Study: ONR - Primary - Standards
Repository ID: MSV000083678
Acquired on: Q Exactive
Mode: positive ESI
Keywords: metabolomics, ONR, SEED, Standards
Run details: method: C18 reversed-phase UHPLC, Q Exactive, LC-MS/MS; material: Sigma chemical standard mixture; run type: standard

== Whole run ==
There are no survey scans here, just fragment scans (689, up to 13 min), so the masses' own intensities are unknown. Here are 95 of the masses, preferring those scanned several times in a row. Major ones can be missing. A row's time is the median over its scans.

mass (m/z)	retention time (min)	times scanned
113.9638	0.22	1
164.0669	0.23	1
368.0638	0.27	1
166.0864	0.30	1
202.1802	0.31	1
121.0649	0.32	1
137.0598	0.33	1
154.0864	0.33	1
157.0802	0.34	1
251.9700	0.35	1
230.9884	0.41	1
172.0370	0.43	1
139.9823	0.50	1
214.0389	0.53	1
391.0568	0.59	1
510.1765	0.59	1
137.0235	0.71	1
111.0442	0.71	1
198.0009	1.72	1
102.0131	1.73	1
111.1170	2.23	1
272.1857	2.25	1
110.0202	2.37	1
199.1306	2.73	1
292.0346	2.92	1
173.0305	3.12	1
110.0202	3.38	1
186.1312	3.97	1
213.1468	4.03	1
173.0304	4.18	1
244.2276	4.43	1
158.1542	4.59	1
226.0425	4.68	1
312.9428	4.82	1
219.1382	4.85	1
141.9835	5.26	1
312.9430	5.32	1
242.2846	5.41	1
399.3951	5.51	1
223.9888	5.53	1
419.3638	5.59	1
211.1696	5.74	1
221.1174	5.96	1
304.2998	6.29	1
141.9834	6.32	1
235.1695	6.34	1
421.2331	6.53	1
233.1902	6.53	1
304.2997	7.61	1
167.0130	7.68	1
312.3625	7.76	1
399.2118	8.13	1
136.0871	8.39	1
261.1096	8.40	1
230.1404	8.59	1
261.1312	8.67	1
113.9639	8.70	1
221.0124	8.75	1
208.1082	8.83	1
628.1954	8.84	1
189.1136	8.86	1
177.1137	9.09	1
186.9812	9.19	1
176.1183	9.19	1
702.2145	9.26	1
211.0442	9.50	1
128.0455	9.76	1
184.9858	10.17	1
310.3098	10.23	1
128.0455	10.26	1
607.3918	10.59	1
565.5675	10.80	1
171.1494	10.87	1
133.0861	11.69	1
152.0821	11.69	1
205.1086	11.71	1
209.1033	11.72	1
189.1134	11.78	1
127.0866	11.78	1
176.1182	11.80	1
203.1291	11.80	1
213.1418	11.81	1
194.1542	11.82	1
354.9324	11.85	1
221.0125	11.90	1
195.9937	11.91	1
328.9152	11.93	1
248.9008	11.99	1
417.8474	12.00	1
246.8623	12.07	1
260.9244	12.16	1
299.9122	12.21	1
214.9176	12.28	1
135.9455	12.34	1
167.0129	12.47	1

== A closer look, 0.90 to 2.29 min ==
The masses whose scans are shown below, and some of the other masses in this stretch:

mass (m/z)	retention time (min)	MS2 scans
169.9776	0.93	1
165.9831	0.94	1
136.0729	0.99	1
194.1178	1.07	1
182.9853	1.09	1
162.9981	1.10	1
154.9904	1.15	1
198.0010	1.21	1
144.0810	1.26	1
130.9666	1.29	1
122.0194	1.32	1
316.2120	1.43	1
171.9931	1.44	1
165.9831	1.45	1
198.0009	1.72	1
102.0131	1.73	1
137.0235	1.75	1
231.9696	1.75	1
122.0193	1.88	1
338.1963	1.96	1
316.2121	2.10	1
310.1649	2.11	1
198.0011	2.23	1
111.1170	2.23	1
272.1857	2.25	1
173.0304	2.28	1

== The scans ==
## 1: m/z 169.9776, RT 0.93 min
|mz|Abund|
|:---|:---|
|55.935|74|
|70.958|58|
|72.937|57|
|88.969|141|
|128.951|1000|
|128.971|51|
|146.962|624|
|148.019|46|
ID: Likely inorganic or metal-containing ion.

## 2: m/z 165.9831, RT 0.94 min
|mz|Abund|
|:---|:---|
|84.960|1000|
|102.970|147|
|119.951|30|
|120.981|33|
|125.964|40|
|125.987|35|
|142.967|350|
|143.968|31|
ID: Likely inorganic or metal-containing ion.

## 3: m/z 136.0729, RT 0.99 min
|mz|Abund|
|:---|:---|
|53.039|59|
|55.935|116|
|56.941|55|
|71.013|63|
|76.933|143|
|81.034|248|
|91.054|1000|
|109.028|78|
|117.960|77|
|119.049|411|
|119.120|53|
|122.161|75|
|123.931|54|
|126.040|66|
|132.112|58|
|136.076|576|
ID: Likely inorganic or metal-containing ion. A better scan would help confirm this.

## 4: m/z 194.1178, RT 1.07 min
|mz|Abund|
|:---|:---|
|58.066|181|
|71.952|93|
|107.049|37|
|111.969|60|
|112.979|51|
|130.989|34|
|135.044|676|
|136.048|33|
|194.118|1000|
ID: Likely formula C11H16NO2 ([M]+, ion C11H16NO2+).
Ranked candidates for C11H16NO2 [M]+:
  (4-carboxyphenyl)methyl-trimethylazanium, C[N+](C)(C)Cc1ccc(C(=O)O)cc1 (48%)
  (3-carboxyphenyl)methyl-trimethylazanium, C[N+](C)(C)Cc1cccc(C(=O)O)c1 (3%)
  something else (49%)
Peak assignments:
  194.118 = C11H16NO2+ precursor
  135.044 = C8H7O2+ loss of C3H9N
  107.049 = C7H7O+ loss of C4H9NO
  58.066 = C3H8N+

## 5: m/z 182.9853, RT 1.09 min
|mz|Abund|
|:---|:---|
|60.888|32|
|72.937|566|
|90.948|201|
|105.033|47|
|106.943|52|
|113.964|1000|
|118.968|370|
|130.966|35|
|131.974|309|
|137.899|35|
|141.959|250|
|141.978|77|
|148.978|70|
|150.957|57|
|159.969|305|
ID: Likely inorganic or metal-containing ion.

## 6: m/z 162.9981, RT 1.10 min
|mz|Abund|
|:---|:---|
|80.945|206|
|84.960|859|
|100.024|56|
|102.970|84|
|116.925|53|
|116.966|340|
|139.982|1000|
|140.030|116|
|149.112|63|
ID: Likely inorganic or metal-containing ion.

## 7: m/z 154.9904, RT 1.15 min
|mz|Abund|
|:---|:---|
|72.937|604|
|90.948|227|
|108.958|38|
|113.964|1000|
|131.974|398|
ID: Likely inorganic or metal-containing ion.

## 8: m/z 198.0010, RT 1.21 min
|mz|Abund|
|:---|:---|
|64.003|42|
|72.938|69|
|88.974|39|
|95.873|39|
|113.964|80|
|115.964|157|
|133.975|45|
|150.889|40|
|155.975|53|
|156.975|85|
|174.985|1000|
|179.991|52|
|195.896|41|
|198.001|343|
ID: Likely inorganic or metal-containing ion.

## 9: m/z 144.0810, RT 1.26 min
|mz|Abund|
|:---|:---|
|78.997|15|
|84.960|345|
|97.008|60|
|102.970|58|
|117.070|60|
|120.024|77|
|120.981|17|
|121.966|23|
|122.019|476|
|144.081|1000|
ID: Tentative composition C10H10N+. This spectrum alone may not be enough to confirm it.

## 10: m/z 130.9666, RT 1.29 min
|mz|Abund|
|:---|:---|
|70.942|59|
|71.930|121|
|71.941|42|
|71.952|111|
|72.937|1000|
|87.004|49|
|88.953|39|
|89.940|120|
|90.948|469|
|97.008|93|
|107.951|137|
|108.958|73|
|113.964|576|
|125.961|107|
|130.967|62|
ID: Likely inorganic or metal-containing ion.

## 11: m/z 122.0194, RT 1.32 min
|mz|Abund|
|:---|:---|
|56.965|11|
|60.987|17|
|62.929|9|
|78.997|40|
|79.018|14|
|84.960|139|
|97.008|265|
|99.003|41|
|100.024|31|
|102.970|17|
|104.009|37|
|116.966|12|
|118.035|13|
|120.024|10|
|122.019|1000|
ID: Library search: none. Formula: undetermined. Mass differences fit H2O to 104.009.

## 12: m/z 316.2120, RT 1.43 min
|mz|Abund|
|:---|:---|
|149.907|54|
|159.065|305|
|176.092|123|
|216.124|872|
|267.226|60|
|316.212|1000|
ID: Likely formula C16H29NO5 ([M+H]+, ion C16H30NO5+).
Ranked candidates for C16H29NO5 [M+H]+:
  C=C(CC(=O)OC)OOCCN1C(C)(C)CC(O)CC1(C)C (15%)
  COC(=O)CCC(=O)OCCN1C(C)(C)CC(O)CC1(C)C (7%)
  something else (78%)
Peak assignments:
  316.212 = C16H30NO5+ precursor
  216.124 = C10H18NO4+
  176.092 = C7H14NO4+
  159.065 = C7H11O4+

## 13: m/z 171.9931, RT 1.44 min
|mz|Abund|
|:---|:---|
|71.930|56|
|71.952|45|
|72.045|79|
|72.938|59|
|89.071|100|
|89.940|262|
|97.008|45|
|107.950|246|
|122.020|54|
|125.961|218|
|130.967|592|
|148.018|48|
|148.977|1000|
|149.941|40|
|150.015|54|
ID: Likely inorganic or metal-containing ion.

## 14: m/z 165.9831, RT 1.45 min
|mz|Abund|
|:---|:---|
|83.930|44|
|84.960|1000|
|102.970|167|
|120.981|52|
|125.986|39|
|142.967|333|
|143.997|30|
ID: Likely inorganic or metal-containing ion.

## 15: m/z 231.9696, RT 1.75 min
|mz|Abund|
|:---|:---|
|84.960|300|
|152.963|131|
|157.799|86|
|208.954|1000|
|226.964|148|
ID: Likely inorganic or metal-containing ion.

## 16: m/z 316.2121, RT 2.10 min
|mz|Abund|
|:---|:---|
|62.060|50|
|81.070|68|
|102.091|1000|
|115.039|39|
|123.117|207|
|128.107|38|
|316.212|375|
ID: Likely formula C16H29NO5 ([M+H]+, ion C16H30NO5+). Likely class: Fatty Acyls.
Ranked candidates for C16H29NO5 [M+H]+:
  COC(=O)CCC(=O)OCCN1C(C)(C)CC(O)CC1(C)C (11%)
  CC1(C)CC(OC(=O)CCCC(=O)O)CC(C)(C)N1CCO (in silico) (3%)
  COC(=O)CCC(=O)OC1CC(C)(C)N(CCO)C(C)(C)C1 (in silico) (3%)
  something else (83%)
Peak assignments:
  316.212 = C16H30NO5+ precursor
  123.117 = C9H15+
  102.091 = C5H12NO+
  81.070 = C6H9+
  62.060 = C2H8NO+

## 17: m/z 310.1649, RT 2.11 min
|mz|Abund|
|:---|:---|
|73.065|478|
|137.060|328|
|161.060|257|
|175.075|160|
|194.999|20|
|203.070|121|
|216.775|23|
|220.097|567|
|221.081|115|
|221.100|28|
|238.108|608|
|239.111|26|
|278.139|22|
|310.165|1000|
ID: Tentative composition C16H24NO5+.
Peak assignments:
  310.165 = C16H24NO5+ precursor
  238.108 = C12H16NO4+ loss of C4H8O
  221.081 = C12H13O4+ loss of C4H11NO
  220.097 = C12H14NO3+ loss of C4H10O2
  175.075 = C11H11O2+
  161.060 = C10H9O2+
  137.060 = C8H9O2+
  73.065 = C4H9O+

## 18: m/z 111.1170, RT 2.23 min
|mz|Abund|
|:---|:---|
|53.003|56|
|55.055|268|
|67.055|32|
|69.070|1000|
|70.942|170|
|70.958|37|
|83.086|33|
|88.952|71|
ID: Composition C8H15+; not identified further.
Peak assignments:
  69.070 = C5H9+ loss of C3H6
  55.055 = C4H7+ loss of C4H8

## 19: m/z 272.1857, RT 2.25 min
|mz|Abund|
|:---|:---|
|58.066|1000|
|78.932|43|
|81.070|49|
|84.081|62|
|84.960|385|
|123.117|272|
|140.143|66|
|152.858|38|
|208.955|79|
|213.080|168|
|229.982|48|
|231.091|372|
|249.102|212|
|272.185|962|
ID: Likely formula C14H25NO4 ([M+H]+, ion C14H26NO4+).
Ranked candidates for C14H25NO4 [M+H]+:
  CC1(C)CC(OC(=O)CCCC(=O)O)CC(C)(C)N1 (43%)
  COC(=O)CCC(=O)OC1CC(C)(C)NC(C)(C)C1 (24%)
  CC(CC(=O)OC1CC(C)(C)NC(C)(C)C1)C(=O)O (10%)
  something else (23%)
Peak assignments:
  272.185 = C14H26NO4+ precursor
  140.143 = C9H18N+
  123.117 = C9H15+
  84.081 = C5H10N+
  81.070 = C6H9+
  58.066 = C3H8N+

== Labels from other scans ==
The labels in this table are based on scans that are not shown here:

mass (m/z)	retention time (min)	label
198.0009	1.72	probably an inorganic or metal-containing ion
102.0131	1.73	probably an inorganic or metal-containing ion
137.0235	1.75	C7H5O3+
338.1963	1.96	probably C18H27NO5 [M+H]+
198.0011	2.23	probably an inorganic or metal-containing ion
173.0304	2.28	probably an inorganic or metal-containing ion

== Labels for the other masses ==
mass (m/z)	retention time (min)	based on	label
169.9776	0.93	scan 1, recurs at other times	probably an inorganic or metal-containing ion (perhaps background, or a peak's tail)
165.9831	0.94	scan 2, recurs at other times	probably an inorganic or metal-containing ion (perhaps background, or a peak's tail)
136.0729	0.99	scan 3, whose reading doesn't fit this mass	unknown
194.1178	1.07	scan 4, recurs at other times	probably C11H16NO2 [M]+ (perhaps background, or a peak's tail)
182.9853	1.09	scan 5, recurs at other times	probably an inorganic or metal-containing ion (perhaps background, or a peak's tail)
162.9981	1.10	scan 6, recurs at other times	probably an inorganic or metal-containing ion (perhaps background, or a peak's tail)
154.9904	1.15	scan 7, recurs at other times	probably an inorganic or metal-containing ion (perhaps background, or a peak's tail)
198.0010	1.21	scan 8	probably an inorganic or metal-containing ion
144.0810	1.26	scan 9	tentatively C10H10N+
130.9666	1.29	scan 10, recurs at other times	probably an inorganic or metal-containing ion (perhaps background, or a peak's tail)
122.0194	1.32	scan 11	unknown
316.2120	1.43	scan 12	probably C16H29NO5 [M+H]+
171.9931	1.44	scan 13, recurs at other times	probably an inorganic or metal-containing ion (perhaps background, or a peak's tail)
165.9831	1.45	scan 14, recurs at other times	probably an inorganic or metal-containing ion (perhaps background, or a peak's tail)
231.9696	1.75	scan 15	probably an inorganic or metal-containing ion
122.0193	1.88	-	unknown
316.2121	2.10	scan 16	probably C16H29NO5 [M+H]+
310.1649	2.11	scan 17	tentatively C16H24NO5+
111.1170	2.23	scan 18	C8H15+
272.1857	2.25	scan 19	probably C14H25NO4 [M+H]+